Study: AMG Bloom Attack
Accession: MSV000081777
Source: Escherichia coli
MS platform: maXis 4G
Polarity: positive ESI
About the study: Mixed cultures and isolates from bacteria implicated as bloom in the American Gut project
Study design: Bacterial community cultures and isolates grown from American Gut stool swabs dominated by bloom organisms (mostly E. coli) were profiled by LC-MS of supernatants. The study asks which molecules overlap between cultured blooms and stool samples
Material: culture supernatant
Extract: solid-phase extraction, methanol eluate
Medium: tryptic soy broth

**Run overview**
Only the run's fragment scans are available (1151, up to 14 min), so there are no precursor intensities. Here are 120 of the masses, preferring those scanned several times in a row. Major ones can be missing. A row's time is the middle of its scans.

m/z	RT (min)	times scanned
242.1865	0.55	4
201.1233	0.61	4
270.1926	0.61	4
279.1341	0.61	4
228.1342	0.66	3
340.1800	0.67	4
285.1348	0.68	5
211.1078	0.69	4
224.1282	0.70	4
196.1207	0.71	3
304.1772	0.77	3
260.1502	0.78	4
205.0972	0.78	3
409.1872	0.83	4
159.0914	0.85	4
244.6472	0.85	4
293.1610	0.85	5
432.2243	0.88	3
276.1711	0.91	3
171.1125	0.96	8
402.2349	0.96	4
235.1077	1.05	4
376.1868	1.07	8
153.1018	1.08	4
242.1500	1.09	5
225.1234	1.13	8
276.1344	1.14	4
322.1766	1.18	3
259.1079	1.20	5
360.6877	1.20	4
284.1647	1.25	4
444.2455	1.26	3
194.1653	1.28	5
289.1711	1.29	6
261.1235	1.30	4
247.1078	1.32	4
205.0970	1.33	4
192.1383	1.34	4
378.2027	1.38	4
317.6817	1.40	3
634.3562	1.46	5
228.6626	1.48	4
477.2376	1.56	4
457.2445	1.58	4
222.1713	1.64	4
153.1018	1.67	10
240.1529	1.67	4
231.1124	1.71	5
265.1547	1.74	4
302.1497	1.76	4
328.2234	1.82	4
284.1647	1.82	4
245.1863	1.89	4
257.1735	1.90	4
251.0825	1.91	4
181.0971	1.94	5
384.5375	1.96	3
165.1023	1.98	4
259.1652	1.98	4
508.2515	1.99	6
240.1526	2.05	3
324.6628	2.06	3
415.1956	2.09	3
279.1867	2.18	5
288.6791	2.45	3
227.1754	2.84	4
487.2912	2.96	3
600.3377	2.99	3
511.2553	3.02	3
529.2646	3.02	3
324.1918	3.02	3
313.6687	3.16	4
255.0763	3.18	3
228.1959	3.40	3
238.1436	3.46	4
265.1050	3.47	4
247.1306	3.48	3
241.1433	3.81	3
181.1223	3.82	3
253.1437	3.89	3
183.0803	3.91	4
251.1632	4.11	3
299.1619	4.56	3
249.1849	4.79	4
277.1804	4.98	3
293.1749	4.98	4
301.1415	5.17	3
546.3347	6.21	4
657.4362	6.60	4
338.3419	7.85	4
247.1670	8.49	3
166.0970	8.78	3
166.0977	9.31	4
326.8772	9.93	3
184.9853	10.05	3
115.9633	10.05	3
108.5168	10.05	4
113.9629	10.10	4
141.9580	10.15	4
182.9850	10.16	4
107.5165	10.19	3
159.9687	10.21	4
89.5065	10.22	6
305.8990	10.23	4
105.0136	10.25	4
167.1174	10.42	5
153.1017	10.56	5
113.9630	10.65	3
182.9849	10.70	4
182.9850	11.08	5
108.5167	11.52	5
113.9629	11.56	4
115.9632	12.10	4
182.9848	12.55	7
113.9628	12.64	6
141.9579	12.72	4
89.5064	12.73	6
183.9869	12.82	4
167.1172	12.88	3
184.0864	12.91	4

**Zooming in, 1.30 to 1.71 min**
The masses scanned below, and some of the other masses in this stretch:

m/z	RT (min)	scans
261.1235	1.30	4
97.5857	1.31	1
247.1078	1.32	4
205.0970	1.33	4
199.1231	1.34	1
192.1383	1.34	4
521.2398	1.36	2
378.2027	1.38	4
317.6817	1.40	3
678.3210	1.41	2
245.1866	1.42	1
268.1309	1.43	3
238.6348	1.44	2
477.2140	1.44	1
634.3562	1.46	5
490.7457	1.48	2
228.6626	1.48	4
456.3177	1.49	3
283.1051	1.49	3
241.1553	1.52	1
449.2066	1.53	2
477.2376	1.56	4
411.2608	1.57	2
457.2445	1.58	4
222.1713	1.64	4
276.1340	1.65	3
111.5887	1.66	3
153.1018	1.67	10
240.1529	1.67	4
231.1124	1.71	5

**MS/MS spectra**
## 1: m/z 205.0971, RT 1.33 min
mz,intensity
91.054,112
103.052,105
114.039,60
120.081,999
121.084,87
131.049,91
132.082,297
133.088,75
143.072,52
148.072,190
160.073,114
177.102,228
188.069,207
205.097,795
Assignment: Tentatively O=C1CNC(=O)C(Cc2ccccc2)N1 or a related isomer (C11H12N2O2, [M+H]+). Likely class: Carboxylic acids and derivatives.
Peak formulas, by exact mass: m/z 91.054 C7H7+; m/z 103.052 C3H7N2O2+; m/z 120.081 C8H10N+ (loss of C3H3NO2); m/z 131.049 C9H7O+ (loss of C2H6N2O); m/z 132.082 C9H10N+ (loss of C2H3NO2); m/z 177.102 C10H13N2O+ (loss of CO); m/z 188.069 C11H10NO2+ (loss of NH3); m/z 205.097 precursor

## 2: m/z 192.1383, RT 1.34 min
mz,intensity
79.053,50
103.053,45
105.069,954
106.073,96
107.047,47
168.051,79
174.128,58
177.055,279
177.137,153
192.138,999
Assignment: Ion formula C12H18NO+; adduct and structure open. This scan alone may not settle the call.
Peak formulas, by exact mass: m/z 79.053 C6H7+; m/z 103.053 C8H7+ (loss of C4H11NO); m/z 105.069 C8H9+ (loss of C4H9NO); m/z 107.047 C7H7O+ (loss of C5H11N); m/z 174.128 C12H16N+ (loss of H2O); m/z 192.138 precursor

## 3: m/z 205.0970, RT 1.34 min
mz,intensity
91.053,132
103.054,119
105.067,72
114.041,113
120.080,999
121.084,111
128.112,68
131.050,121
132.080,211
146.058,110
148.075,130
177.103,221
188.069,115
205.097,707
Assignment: Tentatively O=C1CNC(=O)C(Cc2ccccc2)N1 or a related isomer (C11H12N2O2, [M+H]+).
Peak formulas, by exact mass: m/z 91.053 C7H7+; m/z 103.054 C8H7+; m/z 120.080 C8H10N+ (loss of C3H3NO2); m/z 131.050 C9H7O+ (loss of C2H6N2O); m/z 132.080 C9H10N+ (loss of C2H3NO2); m/z 148.075 C9H10NO+ (loss of C2H3NO); m/z 177.103 C10H13N2O+ (loss of CO); m/z 188.069 C11H10NO2+ (loss of NH3); m/z 205.097 precursor

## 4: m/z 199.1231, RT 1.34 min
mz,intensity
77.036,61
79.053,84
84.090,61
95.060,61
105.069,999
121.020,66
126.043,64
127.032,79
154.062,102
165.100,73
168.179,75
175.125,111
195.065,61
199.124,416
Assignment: Ion C13H15N2+, likely [M+H]+ of C13H14N2; structure open.
Possible structures (probability): 1-[(3-methylphenyl)methyl]pyridin-1-ium-2-amine, Cc1cccc(C[n+]2ccccc2N)c1 as [M]+ 0.06; 1-[(4-methylphenyl)methyl]pyridin-2-imine, Cc1ccc(Cn2ccccc2=N)cc1 as [M+H]+ 0.06; none of these 0.88
Peak formulas, by exact mass: m/z 79.053 C6H7+; m/z 95.060 C5H7N2+; m/z 105.069 C8H9+ (loss of C5H6N2); m/z 199.124 precursor

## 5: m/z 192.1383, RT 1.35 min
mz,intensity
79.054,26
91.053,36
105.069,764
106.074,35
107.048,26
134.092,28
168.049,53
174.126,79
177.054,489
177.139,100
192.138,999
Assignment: Ion formula probably C12H18NO+.
Possible structures for C12H17NO [M+H]+ (probability): 1-(2-phenylethyl)pyrrolidin-3-ol, OC1CCN(CCc2ccccc2)C1 (in silico) 0.06; 1-(2-phenylethylamino)butan-2-one, CCC(=O)CNCCc1ccccc1 0.04; none of these 0.90
Peak formulas, by exact mass: m/z 91.053 C7H7+; m/z 105.069 C8H9+ (loss of C4H9NO); m/z 174.126 C12H16N+ (loss of H2O); m/z 192.138 precursor

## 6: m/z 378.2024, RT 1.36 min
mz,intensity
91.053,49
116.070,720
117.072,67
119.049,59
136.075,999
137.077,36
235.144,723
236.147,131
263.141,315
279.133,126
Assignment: Ion C19H28N3O5+, likely [M+H]+ of C19H27N3O5; structure open. Likely class: Carboxylic acids and derivatives.
Possible structures for C19H27N3O5 [M+H]+ (probability): Val-Tyr-Pro, CC(C)C(N)C(=O)NC(Cc1ccc(O)cc1)C(=O)N1CCCC1C(=O)O 0.27; Tyr-Val-Pro, CC(C)C(NC(=O)C(N)Cc1ccc(O)cc1)C(=O)N1CCCC1C(=O)O 0.20; none of these 0.53
Peak formulas, by exact mass: m/z 91.053 C7H7+; m/z 116.070 C5H10NO2+; m/z 119.049 C8H7O+; m/z 136.075 C8H10NO+; m/z 235.144 C13H19N2O2+; m/z 279.133 C14H19N2O4+ (loss of C5H9NO)

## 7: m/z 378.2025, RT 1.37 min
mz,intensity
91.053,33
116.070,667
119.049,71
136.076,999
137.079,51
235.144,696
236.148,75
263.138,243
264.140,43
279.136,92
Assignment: Ion C19H28N3O5+, likely [M+H]+ of C19H27N3O5; structure open. Likely class: Carboxylic acids and derivatives.
Possible structures for C19H27N3O5 [M+H]+ (probability): Val-Tyr-Pro, CC(C)C(N)C(=O)NC(Cc1ccc(O)cc1)C(=O)N1CCCC1C(=O)O 0.27; Tyr-Val-Pro, CC(C)C(NC(=O)C(N)Cc1ccc(O)cc1)C(=O)N1CCCC1C(=O)O 0.20; none of these 0.53
Peak formulas, by exact mass: m/z 116.070 C5H10NO2+; m/z 119.049 C8H7O+; m/z 136.076 C8H10NO+; m/z 235.144 C13H19N2O2+; m/z 263.138 C14H19N2O3+

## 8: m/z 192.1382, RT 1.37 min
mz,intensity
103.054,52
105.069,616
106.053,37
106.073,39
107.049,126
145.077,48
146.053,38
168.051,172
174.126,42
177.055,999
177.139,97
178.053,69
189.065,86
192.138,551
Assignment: Ion formula C12H18NO+; adduct and structure open. This scan alone may not settle the call.

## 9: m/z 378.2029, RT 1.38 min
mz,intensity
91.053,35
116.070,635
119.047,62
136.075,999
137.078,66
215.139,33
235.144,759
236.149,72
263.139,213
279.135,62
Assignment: Ion C19H28N3O5+, likely [M+H]+ of C19H27N3O5; structure open. Likely class: Carboxylic acids and derivatives.
Possible structures for C19H27N3O5 [M+H]+ (probability): Val-Tyr-Pro, CC(C)C(N)C(=O)NC(Cc1ccc(O)cc1)C(=O)N1CCCC1C(=O)O 0.27; Tyr-Val-Pro, CC(C)C(NC(=O)C(N)Cc1ccc(O)cc1)C(=O)N1CCCC1C(=O)O 0.20; none of these 0.53
Peak formulas, by exact mass: m/z 116.070 C5H10NO2+; m/z 136.075 C8H10NO+; m/z 235.144 C13H19N2O2+; m/z 263.139 C14H19N2O3+; m/z 279.135 C14H19N2O4+ (loss of C5H9NO)

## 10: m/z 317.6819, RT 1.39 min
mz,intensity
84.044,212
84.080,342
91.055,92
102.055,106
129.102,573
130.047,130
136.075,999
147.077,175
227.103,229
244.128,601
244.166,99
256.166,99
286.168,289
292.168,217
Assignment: Small ions: 102.055 C4H8NO2+, 91.055 C7H7+, 84.080 C5H10N+.

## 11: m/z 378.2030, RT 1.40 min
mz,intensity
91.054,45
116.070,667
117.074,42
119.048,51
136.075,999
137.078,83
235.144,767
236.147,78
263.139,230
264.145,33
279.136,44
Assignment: Ion C19H28N3O5+, likely [M+H]+ of C19H27N3O5; structure open. Likely class: Carboxylic acids and derivatives.
Possible structures for C19H27N3O5 [M+H]+ (probability): Val-Tyr-Pro, CC(C)C(N)C(=O)NC(Cc1ccc(O)cc1)C(=O)N1CCCC1C(=O)O 0.27; Tyr-Val-Pro, CC(C)C(NC(=O)C(N)Cc1ccc(O)cc1)C(=O)N1CCCC1C(=O)O 0.20; none of these 0.53
Peak formulas, by exact mass: m/z 91.054 C7H7+; m/z 116.070 C5H10NO2+; m/z 136.075 C8H10NO+; m/z 235.144 C13H19N2O2+; m/z 263.139 C14H19N2O3+

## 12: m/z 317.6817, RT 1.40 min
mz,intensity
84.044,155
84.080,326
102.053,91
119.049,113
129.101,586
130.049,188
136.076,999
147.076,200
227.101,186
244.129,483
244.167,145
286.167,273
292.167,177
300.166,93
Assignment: Small ions: 102.053 C4H8NO2+, 84.080 C5H10N+.

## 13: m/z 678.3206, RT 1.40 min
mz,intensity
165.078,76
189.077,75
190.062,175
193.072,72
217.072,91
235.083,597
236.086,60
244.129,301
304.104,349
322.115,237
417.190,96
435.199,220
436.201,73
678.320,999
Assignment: Ion formula probably C29H44N9O10+.
Peak formulas, by exact mass: m/z 165.078 C7H9N4O+; m/z 189.077 C9H9N4O+; m/z 190.062 C9H8N3O2+; m/z 678.320 precursor

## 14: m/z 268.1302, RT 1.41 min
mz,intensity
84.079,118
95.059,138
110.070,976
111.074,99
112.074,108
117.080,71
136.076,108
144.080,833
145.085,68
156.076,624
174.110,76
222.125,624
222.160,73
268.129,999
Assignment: Ion C12H18N3O4+, likely [M+H]+ of C12H17N3O4; structure open. Likely class: Carboxylic acids and derivatives. This scan alone may not settle the call.
Peak formulas, by exact mass: m/z 84.079 C5H10N+; m/z 95.059 C5H7N2+; m/z 110.070 C5H8N3+; m/z 136.076 C8H10NO+; m/z 144.080 C10H10N+; m/z 156.076 C6H10N3O2+; m/z 222.125 C11H16N3O2+ (loss of CH2O2); m/z 268.129 precursor

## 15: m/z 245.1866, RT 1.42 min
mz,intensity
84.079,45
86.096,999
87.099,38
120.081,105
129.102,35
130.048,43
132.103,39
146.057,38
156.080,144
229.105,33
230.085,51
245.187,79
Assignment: [M+H]+ of C12H24N2O3; probably Leucylleucine, CC(C)CC(N)C(=O)NC(CC(C)C)C(=O)O or a near isomer. Likely class: Carboxylic acids and derivatives.
Peak formulas, by exact mass: m/z 86.096 C5H12N+; m/z 120.081 C8H10N+; m/z 130.048 C5H8NO3+; m/z 245.187 precursor

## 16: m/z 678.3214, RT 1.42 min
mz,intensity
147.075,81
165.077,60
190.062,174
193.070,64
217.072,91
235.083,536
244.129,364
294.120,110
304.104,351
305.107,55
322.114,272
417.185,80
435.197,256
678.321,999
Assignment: Ion formula probably C29H44N9O10+.
Peak formulas, by exact mass: m/z 147.075 C5H11N2O3+; m/z 165.077 C7H9N4O+; m/z 190.062 C9H8N3O2+; m/z 678.321 precursor

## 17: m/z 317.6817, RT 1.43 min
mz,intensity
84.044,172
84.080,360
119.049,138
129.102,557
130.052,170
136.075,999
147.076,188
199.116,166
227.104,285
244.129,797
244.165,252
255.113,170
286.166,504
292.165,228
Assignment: Small ions: 84.080 C5H10N+.

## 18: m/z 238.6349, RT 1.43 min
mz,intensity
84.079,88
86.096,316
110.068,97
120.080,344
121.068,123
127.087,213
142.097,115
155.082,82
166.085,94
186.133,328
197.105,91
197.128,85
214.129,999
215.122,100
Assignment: No confident match or formula.

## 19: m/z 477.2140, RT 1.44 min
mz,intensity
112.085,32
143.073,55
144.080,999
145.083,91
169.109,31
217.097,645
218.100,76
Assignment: Ion formula probably C26H29N4O5+.
Peak formulas, by exact mass: m/z 144.080 C10H10N+; m/z 217.097 C12H13N2O2+

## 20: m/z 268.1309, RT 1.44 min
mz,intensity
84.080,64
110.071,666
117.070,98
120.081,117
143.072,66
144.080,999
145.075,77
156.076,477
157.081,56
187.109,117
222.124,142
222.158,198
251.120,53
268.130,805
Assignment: Ion C12H18N3O4+, likely [M+H]+ of C12H17N3O4; structure open. This scan alone may not settle the call.
Peak formulas, by exact mass: m/z 84.080 C5H10N+; m/z 110.071 C5H8N3+; m/z 117.070 C9H9+; m/z 120.081 C8H10N+; m/z 144.080 C10H10N+; m/z 145.075 C9H9N2+; m/z 156.076 C6H10N3O2+; m/z 187.109 C8H15N2O3+ (loss of C4H3NO); m/z 222.124 C11H16N3O2+ (loss of CH2O2); m/z 268.130 precursor

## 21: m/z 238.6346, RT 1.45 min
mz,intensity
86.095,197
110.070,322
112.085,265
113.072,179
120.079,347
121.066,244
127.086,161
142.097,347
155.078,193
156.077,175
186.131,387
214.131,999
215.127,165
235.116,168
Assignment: Not annotated.

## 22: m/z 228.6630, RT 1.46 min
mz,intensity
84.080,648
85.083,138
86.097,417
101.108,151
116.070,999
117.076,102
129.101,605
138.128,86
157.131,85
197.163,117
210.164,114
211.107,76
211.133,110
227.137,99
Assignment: Unknown.

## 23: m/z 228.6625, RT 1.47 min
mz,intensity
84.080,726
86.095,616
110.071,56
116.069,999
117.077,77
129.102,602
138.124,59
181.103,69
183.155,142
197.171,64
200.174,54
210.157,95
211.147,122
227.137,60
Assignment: Unknown.

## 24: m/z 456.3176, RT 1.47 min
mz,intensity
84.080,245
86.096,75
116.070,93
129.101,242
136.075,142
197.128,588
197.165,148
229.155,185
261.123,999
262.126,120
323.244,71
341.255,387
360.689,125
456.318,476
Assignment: Ion C22H42N5O5+, likely [M+H]+ of C22H41N5O5; structure open.
Peak formulas, by exact mass: m/z 84.080 C5H10N+; m/z 86.096 C5H12N+; m/z 116.070 C5H10NO2+; m/z 129.101 C6H13N2O+; m/z 136.075 C8H10NO+; m/z 197.128 C10H17N2O2+; m/z 197.165 C11H21N2O+; m/z 229.155 C11H21N2O3+; m/z 323.244 C17H31N4O2+; m/z 341.255 C17H33N4O3+; m/z 456.318 precursor

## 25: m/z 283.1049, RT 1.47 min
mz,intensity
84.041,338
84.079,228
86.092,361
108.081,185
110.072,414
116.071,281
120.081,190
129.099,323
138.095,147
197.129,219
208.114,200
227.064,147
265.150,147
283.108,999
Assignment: Ion formula C14H16N2NaO3+; adduct and structure open. Another ion of the same compound would help confirm this.

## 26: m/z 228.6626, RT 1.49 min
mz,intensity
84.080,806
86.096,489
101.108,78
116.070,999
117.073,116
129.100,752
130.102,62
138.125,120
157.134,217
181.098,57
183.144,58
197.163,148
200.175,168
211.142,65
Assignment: Unknown.

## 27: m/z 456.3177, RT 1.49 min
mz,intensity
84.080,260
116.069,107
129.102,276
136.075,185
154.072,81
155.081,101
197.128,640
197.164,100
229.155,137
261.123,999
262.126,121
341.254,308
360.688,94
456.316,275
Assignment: Ion C22H42N5O5+, likely [M+H]+ of C22H41N5O5; structure open.
Peak formulas, by exact mass: m/z 84.080 C5H10N+; m/z 116.069 C5H10NO2+; m/z 129.102 C6H13N2O+; m/z 136.075 C8H10NO+; m/z 154.072 C5H8N5O+; m/z 155.081 C7H11N2O2+; m/z 197.128 C10H17N2O2+; m/z 197.164 C11H21N2O+; m/z 229.155 C11H21N2O3+; m/z 341.254 C17H33N4O3+; m/z 456.316 precursor

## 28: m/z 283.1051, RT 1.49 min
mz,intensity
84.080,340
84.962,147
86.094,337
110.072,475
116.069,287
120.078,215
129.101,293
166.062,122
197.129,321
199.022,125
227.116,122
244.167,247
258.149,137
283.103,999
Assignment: Ion formula probably C14H16N2NaO3+. Another ion of the same compound would help confirm this.

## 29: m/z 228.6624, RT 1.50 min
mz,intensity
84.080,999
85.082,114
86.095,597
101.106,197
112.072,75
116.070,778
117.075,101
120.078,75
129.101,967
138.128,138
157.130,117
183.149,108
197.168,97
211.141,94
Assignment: Not annotated.

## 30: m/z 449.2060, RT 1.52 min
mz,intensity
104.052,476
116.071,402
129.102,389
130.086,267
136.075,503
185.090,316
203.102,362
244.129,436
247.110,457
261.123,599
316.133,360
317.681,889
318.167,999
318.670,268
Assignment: Ion formula probably C18H33N4O7S+. This scan alone may not settle the call.
Possible structures for C18H32N4O7S [M+H]+ (probability): CSCCC(NC(=O)C(NC(=O)C(N)C(C)O)C(C)O)C(=O)N1CCCC1C(=O)O 0.24; none of these 0.76
Peak formulas, by exact mass: m/z 104.052 C4H10NS+; m/z 116.071 C5H10NO2+; m/z 129.102 C6H13N2O+; m/z 130.086 C6H12NO2+; m/z 136.075 C8H10NO+; m/z 185.090 C8H13N2O3+; m/z 203.102 C8H15N2O4+; m/z 244.129 C10H18N3O4+; m/z 247.110 C10H19N2O3S+; m/z 316.133 C13H22N3O4S+; m/z 318.167 C13H24N3O6+

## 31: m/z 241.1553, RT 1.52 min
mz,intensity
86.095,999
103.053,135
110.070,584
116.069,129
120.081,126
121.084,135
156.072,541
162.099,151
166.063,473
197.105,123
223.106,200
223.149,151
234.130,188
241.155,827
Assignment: Ion formula probably C12H21N2O3+. This scan alone may not settle the call.
Peak formulas, by exact mass: m/z 86.095 C5H12N+; m/z 103.053 C8H7+; m/z 116.069 C5H10NO2+; m/z 120.081 C8H10N+; m/z 241.155 precursor

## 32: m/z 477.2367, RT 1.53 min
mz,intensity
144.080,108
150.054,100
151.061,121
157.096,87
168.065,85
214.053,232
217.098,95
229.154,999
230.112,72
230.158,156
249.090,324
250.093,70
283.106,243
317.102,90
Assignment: Ion C20H37N4O7S+, likely [M+H]+ of C20H36N4O7S; structure open.
Peak formulas, by exact mass: m/z 144.080 C10H10N+; m/z 150.054 C8H8NO2+; m/z 157.096 C7H13N2O2+; m/z 168.065 C8H10NO3+; m/z 214.053 C9H12NO3S+; m/z 217.098 C12H13N2O2+; m/z 229.154 C11H21N2O3+; m/z 230.112 C9H16N3O4+; m/z 317.102 C14H21O6S+

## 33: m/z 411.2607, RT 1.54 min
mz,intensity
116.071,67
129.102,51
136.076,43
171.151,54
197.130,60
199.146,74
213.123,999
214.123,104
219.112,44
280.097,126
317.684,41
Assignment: [M+H]+ of C20H34N4O5; probably CC(C)C(N)C(=O)NC(C(=O)N1CCCC1C(=O)N1CCCC1C(=O)O)C(C)C or a near isomer. Likely class: Polypeptides.
Peak formulas, by exact mass: m/z 116.071 C5H10NO2+; m/z 129.102 C6H13N2O+; m/z 136.076 C8H10NO+; m/z 171.151 C9H19N2O+; m/z 197.130 C10H17N2O2+; m/z 199.146 C15H19+; m/z 213.123 C10H17N2O3+; m/z 214.123 C14H16NO+; m/z 219.112 C12H15N2O2+

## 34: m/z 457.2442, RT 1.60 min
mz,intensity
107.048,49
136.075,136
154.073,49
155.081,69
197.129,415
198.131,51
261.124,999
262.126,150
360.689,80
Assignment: Tentatively Mabetailiamide, CC(C)C1NC(=O)C2CCCN2C(=O)C(Cc2ccc(O)cc2)NC(=O)C2CCCN2C1=O or a related isomer (C24H32N4O5, [M+H]+). Likely class: Carboxylic acids and derivatives.
Peak formulas, by exact mass: m/z 107.048 C7H7O+; m/z 136.075 C8H10NO+; m/z 155.081 C7H11N2O2+; m/z 197.129 C10H17N2O2+; m/z 261.124 C14H17N2O3+

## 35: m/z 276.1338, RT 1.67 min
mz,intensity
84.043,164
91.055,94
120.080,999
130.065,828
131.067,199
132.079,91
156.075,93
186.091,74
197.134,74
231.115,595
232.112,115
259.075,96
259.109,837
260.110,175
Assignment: [M+H]+ of C14H17N3O3; probably Cyclo(S-Phe-S-Gln), NC(=O)CCC1NC(=O)C(Cc2ccccc2)NC1=O or a near isomer. Likely class: Carboxylic acids and derivatives.
Peak formulas, by exact mass: m/z 84.043 C4H6NO+; m/z 91.055 C7H7+; m/z 120.080 C8H10N+; m/z 130.065 C9H8N+; m/z 156.075 C6H10N3O2+; m/z 186.091 C12H12NO+ (loss of C2H6N2O2); m/z 231.115 C13H15N2O2+ (loss of CH3NO); m/z 259.109 C14H15N2O3+ (loss of NH3)

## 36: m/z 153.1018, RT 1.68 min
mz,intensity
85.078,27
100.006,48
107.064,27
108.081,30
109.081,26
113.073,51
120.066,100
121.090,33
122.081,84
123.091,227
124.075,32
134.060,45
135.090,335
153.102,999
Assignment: Ion C8H13N2O+, likely [M+H]+ of C8H12N2O; structure open. This scan alone may not settle the call.
Possible structures for C8H12N2O [M+H]+ (probability): 2-(3,6-dimethylpyrazin-2-yl)ethanol, Cc1cnc(C)c(CCO)n1 0.18; Cc1cnc(CCO)c(C)n1 (in silico) 0.05; 2-(5,6-dimethylpyrazin-2-yl)ethanol, Cc1ncc(CCO)nc1C 0.03; none of these 0.74
Peak formulas, by exact mass: m/z 108.081 C7H10N+ (loss of CH3NO); m/z 123.091 C7H11N2+ (loss of CH2O); m/z 124.075 C7H10NO+ (loss of CH3N); m/z 135.090 C8H11N2+ (loss of H2O); m/z 153.102 precursor

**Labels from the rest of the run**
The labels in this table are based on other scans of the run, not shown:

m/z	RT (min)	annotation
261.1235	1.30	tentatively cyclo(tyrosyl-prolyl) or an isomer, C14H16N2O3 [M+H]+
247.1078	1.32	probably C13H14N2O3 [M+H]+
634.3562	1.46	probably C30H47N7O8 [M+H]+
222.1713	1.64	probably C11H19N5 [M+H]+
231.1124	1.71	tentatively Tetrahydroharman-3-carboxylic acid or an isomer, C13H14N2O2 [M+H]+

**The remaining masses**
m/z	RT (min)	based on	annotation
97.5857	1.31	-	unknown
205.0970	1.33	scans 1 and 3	tentatively O=C1CNC(=O)C(Cc2ccccc2)N1 or an isomer, C11H12N2O2 [M+H]+
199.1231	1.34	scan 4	probably C13H14N2 [M+H]+
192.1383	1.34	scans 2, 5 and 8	probably C12H18NO+
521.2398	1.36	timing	probably [2M+H]+ of the molecule that gives 261.1235 (tentatively cyclo(tyrosyl-prolyl) or an isomer)
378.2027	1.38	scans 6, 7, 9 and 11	probably C19H27N3O5 [M+H]+
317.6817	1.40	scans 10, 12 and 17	unknown
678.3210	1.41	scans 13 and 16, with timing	tentatively C29H44N9O10+, though it may just be [M+2Na-H]+ of the molecule that gives 634.3562 (C30H47N7O8)
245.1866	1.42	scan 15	likely Leucylleucine or an isomer, C12H24N2O3 [M+H]+
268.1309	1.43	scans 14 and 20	probably C12H17N3O4 [M+H]+
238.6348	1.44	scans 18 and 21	unknown
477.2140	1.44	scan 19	tentatively C26H29N4O5+
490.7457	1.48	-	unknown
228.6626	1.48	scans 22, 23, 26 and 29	unknown
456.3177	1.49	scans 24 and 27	probably C22H41N5O5 [M+H]+
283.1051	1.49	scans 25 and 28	probably C14H16N2NaO3+
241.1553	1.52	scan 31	tentatively C12H21N2O3+
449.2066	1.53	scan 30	tentatively C18H33N4O7S+
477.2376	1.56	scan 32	probably C20H36N4O7S [M+H]+
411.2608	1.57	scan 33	likely CC(C)C(N)C(=O)NC(C(=O)N1CCCC1C(=O)N1CCCC1C(=O)O)C(C)C or an isomer, C20H34N4O5 [M+H]+
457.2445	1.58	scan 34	tentatively Mabetailiamide or an isomer, C24H32N4O5 [M+H]+
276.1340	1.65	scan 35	likely Cyclo(S-Phe-S-Gln) or an isomer, C14H17N3O3 [M+H]+
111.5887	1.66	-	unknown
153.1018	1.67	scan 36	probably C8H12N2O [M+H]+
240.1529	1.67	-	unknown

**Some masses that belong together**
- At 1.30 min, 2 masses probably come from one molecule, tentatively cyclo(tyrosyl-prolyl) or an isomer (C14H16N2O3): 261.1235 [M+H]+ and 521.2398 [2M+H]+.